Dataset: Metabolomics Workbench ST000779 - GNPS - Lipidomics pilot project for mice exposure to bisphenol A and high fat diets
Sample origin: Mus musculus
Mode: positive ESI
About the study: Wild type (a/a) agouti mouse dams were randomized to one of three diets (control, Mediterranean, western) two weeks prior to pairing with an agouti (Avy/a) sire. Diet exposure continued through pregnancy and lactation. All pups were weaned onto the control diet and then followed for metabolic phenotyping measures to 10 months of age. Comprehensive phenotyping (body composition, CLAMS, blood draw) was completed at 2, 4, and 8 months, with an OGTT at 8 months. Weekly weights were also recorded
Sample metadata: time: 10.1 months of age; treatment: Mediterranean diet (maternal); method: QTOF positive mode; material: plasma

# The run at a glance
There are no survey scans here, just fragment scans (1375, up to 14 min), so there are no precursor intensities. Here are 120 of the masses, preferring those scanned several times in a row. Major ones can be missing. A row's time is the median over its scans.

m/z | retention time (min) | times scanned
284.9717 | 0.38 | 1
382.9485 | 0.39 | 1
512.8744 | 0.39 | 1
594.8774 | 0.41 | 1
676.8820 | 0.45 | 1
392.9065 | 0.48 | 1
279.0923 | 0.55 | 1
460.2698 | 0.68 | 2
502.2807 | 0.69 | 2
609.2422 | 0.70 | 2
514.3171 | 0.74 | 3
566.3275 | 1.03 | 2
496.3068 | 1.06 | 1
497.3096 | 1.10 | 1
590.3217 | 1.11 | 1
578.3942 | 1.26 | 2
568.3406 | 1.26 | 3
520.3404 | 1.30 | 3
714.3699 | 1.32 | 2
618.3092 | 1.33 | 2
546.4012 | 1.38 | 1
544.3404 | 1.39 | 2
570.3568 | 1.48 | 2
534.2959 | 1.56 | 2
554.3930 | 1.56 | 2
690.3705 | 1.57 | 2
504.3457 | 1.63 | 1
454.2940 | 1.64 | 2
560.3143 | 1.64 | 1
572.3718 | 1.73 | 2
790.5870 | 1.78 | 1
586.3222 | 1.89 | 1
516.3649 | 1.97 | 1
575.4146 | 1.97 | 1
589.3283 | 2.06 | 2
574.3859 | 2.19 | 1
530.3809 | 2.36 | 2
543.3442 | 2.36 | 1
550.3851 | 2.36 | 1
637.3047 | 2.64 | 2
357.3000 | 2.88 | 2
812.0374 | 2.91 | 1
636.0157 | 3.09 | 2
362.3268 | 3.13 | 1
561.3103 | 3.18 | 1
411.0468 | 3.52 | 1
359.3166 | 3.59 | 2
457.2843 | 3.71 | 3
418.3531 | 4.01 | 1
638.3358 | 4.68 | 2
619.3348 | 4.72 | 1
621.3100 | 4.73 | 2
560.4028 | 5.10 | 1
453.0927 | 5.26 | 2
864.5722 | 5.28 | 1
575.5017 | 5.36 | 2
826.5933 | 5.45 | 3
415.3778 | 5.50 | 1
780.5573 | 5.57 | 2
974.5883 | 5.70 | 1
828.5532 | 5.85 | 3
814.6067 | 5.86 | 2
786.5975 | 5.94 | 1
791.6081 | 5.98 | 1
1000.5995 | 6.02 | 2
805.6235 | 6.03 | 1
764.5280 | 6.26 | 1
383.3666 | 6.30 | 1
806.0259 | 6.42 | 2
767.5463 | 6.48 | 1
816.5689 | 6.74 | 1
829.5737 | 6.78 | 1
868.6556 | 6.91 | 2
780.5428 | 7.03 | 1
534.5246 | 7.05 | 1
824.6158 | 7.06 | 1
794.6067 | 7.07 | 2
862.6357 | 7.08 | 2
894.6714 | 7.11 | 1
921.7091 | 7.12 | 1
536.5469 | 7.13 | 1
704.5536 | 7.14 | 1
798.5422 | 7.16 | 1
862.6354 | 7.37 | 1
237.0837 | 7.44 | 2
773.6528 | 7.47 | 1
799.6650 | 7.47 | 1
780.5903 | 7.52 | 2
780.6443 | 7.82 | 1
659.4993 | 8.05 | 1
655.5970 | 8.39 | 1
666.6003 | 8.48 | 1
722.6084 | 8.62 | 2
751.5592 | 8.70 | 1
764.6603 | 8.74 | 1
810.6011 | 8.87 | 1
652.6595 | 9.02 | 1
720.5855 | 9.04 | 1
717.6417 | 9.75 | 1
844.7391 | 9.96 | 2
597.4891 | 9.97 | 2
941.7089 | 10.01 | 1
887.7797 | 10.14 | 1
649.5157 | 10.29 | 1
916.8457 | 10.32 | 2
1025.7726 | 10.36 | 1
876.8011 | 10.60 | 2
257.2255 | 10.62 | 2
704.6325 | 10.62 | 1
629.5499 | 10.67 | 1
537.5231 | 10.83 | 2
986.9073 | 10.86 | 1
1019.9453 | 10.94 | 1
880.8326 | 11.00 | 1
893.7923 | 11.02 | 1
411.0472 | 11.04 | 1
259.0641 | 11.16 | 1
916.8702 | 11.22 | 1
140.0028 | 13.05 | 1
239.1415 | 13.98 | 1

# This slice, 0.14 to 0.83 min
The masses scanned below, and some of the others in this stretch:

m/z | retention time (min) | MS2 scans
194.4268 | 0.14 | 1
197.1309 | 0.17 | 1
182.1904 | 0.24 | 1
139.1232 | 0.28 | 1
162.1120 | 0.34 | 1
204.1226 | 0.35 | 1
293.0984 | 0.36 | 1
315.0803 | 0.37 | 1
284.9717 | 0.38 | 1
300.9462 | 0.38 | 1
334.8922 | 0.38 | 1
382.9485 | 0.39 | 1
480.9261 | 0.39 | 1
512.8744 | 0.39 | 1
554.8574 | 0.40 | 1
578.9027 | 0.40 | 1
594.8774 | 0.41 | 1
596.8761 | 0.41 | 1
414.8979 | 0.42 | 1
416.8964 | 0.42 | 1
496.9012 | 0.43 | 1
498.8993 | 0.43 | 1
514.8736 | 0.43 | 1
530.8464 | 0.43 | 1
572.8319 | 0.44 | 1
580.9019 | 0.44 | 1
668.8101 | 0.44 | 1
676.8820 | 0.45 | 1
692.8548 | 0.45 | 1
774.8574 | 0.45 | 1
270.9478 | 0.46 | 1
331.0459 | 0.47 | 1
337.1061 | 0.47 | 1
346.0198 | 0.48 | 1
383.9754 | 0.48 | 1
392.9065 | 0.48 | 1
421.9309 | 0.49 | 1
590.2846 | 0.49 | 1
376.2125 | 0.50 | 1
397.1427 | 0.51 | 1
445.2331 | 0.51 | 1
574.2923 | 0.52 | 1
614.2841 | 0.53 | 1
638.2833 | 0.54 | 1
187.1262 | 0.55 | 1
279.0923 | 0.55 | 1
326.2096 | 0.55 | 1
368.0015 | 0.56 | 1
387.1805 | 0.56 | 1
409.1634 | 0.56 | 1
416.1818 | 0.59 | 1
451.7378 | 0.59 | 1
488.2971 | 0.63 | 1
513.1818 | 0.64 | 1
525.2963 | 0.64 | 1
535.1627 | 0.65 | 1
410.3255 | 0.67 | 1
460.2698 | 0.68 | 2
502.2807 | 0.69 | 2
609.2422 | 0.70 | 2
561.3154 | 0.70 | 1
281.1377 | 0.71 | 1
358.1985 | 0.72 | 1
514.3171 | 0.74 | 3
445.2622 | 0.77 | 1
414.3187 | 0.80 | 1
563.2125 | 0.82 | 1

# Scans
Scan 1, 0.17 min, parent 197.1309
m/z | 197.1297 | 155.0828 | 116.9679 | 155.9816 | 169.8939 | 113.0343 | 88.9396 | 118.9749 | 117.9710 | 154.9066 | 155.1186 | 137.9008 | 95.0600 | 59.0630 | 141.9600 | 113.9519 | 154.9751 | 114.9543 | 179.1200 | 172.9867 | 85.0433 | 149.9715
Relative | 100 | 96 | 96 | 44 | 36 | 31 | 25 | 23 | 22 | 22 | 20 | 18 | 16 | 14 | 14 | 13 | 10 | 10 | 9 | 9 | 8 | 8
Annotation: Low-mass fragments fit 155.1186 C8H15N2O+.

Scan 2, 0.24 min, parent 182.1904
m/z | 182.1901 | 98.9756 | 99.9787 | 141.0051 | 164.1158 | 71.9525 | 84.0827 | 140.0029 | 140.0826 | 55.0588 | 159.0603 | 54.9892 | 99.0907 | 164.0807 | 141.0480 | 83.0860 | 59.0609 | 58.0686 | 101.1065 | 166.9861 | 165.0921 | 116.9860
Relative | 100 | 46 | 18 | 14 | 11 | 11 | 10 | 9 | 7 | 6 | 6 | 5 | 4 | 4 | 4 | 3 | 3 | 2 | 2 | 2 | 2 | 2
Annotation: Best ion formula, uncertain: C12H24N+.

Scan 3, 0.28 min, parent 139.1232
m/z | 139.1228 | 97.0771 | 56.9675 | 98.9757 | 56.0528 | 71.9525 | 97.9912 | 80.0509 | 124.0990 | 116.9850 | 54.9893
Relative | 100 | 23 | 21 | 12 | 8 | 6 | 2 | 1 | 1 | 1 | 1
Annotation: C8H15N2+; most likely C8H14N2 as [M+H]+. No structure assigned.

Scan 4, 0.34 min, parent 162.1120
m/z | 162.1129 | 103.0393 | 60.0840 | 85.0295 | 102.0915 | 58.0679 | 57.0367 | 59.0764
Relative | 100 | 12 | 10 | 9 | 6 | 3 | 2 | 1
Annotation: Ion formula C7H16NO3+; adduct and structure open. Class: Organonitrogen compounds.

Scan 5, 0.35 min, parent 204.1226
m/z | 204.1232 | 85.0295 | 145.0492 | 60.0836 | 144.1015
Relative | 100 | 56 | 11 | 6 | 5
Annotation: C9H17NO4, seen as [M+H]+. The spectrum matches Acetylcarnitine, CC(=O)OC(CC(=O)[O-])C[N+](C)(C)C (MSI level 2). Belongs to Lipids and lipid-like molecules / Fatty Acyls.

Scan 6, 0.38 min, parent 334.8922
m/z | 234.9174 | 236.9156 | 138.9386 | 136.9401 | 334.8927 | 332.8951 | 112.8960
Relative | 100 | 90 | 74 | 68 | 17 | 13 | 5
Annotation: Likely inorganic or metal-containing ion.

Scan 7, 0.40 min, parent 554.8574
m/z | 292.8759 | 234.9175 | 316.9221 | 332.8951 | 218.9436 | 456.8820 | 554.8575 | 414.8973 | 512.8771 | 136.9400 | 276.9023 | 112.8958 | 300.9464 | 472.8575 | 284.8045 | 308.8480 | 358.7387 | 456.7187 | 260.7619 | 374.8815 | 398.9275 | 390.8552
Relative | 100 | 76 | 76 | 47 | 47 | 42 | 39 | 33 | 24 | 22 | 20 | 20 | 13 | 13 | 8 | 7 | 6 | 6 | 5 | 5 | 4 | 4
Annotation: Likely inorganic or metal-containing ion.

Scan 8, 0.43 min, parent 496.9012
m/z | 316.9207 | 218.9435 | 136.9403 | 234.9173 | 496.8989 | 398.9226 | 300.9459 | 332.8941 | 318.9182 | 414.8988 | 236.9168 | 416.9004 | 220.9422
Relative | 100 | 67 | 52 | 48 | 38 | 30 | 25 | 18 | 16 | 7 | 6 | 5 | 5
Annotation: Likely inorganic or metal-containing ion.

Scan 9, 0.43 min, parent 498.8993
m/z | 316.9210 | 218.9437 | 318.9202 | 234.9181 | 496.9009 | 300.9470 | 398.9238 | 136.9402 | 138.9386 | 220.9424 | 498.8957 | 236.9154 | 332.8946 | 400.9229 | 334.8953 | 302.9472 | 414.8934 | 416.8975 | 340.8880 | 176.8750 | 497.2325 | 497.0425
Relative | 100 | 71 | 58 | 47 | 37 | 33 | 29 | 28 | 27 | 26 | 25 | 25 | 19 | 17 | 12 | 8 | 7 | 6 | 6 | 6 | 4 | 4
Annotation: Likely salt cluster ion.

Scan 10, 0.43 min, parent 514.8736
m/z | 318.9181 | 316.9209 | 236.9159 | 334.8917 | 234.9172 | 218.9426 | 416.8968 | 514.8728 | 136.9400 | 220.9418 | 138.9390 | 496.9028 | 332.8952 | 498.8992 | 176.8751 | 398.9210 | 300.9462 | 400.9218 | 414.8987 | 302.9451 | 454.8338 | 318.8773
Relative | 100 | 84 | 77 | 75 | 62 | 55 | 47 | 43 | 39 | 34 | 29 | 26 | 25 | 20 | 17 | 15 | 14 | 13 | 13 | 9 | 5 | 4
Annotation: Likely inorganic or metal-containing ion.

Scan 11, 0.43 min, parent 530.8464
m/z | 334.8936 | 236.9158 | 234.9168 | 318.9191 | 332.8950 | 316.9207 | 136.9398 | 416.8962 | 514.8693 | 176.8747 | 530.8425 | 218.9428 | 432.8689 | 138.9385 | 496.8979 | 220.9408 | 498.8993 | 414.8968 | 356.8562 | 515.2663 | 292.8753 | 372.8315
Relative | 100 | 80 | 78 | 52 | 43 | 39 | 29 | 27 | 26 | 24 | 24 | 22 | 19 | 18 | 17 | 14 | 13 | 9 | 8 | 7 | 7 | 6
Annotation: Likely inorganic or metal-containing ion.

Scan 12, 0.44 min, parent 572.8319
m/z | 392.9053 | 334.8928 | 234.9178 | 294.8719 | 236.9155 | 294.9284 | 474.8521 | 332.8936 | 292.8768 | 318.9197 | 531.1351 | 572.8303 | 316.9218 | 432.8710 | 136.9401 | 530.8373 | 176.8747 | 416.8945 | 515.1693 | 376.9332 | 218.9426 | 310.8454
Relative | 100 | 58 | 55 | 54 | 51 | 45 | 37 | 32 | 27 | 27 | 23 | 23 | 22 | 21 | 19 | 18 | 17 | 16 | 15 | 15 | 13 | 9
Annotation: Likely inorganic or metal-containing ion.

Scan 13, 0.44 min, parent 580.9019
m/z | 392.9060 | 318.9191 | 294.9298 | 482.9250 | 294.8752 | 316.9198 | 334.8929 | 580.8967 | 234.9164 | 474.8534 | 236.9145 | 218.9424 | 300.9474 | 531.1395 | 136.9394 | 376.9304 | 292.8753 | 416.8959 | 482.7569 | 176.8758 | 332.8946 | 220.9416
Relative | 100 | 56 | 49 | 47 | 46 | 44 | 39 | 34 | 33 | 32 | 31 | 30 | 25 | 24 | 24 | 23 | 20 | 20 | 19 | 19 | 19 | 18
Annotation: Likely inorganic or metal-containing ion.

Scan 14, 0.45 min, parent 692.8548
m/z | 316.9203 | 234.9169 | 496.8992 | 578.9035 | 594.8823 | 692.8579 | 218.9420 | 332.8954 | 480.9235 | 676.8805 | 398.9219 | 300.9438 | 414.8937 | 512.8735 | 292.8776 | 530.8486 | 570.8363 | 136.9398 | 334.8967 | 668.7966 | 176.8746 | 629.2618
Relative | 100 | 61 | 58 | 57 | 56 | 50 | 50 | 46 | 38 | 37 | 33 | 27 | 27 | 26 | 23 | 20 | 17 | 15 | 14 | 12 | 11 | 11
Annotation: Likely inorganic or metal-containing ion.

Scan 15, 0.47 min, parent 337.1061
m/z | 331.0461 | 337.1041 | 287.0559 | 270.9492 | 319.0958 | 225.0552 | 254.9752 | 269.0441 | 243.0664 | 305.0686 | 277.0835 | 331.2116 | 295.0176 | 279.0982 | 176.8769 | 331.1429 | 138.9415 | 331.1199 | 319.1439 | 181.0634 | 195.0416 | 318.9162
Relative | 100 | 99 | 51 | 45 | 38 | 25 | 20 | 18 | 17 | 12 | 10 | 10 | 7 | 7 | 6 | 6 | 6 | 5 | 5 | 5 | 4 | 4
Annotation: Best ion formula, uncertain: C18H18NaO5+. A better scan would help confirm this. Some main peaks are unassigned, so the spectrum may be mixed.

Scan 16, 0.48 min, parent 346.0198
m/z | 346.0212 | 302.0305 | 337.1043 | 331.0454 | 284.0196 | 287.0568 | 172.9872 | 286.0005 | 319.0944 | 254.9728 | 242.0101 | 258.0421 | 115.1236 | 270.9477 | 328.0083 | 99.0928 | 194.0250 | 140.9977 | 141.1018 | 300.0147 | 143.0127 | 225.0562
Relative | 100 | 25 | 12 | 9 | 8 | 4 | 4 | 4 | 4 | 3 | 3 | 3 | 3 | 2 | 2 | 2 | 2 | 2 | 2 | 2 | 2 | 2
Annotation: Losses from the precursor: CO2 to 302.0305, C2H4O2 to 286.0005. Low-mass fragments fit 115.1236 C6H15N2+, 99.0928 C5H11N2+.

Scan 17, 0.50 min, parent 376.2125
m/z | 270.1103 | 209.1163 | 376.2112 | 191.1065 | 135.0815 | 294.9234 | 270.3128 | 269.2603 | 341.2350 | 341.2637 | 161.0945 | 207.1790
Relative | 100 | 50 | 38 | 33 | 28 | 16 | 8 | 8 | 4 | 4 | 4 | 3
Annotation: Ion formula C21H30NO5+; adduct and structure open.

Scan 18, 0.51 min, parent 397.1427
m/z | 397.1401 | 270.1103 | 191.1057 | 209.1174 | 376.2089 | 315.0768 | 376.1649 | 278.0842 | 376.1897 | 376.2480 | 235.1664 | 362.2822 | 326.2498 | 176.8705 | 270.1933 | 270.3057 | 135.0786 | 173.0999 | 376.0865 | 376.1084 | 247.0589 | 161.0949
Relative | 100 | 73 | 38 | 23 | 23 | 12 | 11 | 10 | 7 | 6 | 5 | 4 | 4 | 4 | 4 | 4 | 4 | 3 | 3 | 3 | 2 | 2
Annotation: Best ion formula, uncertain: C21H26KO5+. This ion alone may not settle the call.

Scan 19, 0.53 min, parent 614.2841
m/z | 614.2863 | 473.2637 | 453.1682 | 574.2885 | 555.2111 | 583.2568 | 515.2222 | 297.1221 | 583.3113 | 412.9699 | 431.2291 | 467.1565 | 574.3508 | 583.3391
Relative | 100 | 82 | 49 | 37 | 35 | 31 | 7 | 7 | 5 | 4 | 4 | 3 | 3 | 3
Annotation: Losses from the precursor: C3H9N to 555.2111, C2H8NO4P to 473.2637.

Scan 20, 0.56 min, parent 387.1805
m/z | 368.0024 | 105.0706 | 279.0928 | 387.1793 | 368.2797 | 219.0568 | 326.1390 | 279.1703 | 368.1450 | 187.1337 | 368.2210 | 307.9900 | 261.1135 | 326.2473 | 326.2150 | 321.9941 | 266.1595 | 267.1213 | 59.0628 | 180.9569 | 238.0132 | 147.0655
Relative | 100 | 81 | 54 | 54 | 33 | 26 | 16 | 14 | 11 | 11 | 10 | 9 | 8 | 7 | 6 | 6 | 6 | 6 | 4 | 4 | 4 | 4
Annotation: Best ion formula, uncertain: C22H27O6+. Some main peaks are unassigned, so the spectrum may be mixed.

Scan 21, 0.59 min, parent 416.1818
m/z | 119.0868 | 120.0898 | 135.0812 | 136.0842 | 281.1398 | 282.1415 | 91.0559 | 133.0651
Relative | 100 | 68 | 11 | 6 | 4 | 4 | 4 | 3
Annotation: Low-mass fragments fit 135.0812 C9H11O+, 119.0868 C9H11+.

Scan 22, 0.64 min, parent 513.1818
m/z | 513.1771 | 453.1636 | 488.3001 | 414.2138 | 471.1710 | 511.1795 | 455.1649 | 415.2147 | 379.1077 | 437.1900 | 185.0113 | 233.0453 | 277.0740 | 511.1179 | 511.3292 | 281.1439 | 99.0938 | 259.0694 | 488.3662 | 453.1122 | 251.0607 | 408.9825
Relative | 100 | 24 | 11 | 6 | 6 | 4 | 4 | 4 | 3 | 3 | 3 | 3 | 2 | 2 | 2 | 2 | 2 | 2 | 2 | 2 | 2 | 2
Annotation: Losses from the precursor: C2H2O to 471.1710, C2H4O2 to 453.1636.

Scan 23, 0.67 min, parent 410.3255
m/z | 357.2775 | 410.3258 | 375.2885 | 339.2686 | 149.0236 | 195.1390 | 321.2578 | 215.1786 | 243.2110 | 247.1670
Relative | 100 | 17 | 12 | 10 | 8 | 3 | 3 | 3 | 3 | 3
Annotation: ChenoDeoxyCholic acid, CC(CCC(=O)O)C1CCC2C3C(O)CC4CC(O)CCC4(C)C3CCC12C or a close isomer (C24H40O4, [M+NH4]+). Class: Steroids and steroid derivatives.

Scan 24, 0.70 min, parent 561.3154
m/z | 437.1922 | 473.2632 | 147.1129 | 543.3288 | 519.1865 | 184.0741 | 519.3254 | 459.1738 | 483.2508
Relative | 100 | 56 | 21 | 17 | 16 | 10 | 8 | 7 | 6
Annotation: Candidate ion formulas, none certain: C28H46N2NaO8+ 0.13. Low-mass fragments fit 147.1129 C6H15N2O2+.

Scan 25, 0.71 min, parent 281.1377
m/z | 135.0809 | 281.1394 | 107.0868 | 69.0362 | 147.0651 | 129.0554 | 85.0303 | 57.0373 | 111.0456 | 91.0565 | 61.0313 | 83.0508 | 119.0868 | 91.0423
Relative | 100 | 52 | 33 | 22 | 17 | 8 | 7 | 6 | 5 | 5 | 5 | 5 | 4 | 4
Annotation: Ion formula C15H21O5+; adduct and structure open.
Possible structures for C15H22O6 [M+H-H2O]+ (probability):
Cc1ccc(C2OC(CO)C(O)C(C(O)CO)O2)cc1C, p=27%
Cc1ccc(C2OCC(O)C(C(O)C(O)CO)O2)cc1C, p=9%
Cc1ccc(C2OCC(O)C(C(O)C(O)CO)O2)c(C)c1, p=7%
something else, p=57%

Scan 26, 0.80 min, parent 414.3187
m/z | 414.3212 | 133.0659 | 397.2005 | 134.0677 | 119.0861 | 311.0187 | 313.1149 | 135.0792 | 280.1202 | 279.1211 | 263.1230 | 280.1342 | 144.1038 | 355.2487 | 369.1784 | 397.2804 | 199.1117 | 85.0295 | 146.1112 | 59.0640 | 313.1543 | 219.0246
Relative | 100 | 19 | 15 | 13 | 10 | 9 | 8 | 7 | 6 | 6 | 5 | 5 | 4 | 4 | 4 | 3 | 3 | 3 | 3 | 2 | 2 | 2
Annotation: Low-mass fragments fit 119.0861 C9H11+, 85.0295 C4H5O2+.

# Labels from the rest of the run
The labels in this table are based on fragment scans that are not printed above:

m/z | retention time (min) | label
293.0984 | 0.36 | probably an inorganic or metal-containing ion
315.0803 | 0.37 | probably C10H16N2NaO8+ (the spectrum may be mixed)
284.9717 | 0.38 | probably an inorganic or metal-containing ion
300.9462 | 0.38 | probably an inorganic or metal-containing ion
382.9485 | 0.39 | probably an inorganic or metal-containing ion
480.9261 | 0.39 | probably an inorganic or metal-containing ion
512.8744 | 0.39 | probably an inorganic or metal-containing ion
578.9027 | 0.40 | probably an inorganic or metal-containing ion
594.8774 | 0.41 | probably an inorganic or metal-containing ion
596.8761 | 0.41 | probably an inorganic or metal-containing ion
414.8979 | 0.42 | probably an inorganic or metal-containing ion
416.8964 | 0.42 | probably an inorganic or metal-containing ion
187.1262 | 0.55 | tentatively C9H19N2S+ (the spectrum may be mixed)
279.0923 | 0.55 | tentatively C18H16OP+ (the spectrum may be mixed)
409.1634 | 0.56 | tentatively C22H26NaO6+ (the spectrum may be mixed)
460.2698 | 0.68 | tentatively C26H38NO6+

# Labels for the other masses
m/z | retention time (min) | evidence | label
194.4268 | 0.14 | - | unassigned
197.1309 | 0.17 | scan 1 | unassigned
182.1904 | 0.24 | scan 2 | tentatively C12H24N+
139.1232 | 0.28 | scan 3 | probably C8H14N2 [M+H]+
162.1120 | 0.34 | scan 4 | C7H16NO3+
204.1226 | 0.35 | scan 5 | putatively Acetylcarnitine, C9H17NO4 [M+H]+
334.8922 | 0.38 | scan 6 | probably an inorganic or metal-containing ion
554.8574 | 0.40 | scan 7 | probably an inorganic or metal-containing ion
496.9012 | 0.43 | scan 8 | probably an inorganic or metal-containing ion
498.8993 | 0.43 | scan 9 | probably a salt cluster ion
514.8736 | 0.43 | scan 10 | probably an inorganic or metal-containing ion
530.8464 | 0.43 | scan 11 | probably an inorganic or metal-containing ion
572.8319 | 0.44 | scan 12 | probably an inorganic or metal-containing ion
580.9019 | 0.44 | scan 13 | probably an inorganic or metal-containing ion
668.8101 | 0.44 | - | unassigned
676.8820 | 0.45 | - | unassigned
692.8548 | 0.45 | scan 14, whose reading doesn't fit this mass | unassigned
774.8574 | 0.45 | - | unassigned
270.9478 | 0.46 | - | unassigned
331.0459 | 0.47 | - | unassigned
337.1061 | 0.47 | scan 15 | tentatively C18H18NaO5+ (the spectrum may be mixed)
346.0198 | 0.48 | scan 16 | unassigned
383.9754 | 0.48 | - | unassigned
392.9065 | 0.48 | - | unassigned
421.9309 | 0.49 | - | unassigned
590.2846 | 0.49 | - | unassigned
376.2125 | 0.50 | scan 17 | probably C21H30NO5+
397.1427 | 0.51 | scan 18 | tentatively C21H26KO5+
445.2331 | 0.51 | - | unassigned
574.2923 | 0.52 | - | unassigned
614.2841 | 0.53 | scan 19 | unassigned
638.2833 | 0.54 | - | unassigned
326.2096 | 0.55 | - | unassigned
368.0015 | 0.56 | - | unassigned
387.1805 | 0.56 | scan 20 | tentatively C22H27O6+ (the spectrum may be mixed)
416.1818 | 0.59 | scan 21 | unassigned
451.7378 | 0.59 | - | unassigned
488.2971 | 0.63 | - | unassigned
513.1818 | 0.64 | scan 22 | unassigned
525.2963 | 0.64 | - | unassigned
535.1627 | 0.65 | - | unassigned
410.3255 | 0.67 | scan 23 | ChenoDeoxyCholic acid or an isomer, C24H40O4 [M+NH4]+
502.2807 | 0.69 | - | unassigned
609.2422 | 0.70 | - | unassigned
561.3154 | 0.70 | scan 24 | unassigned
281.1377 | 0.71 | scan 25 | C15H21O5+
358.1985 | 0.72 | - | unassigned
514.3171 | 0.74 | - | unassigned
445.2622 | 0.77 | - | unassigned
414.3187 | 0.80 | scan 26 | unassigned
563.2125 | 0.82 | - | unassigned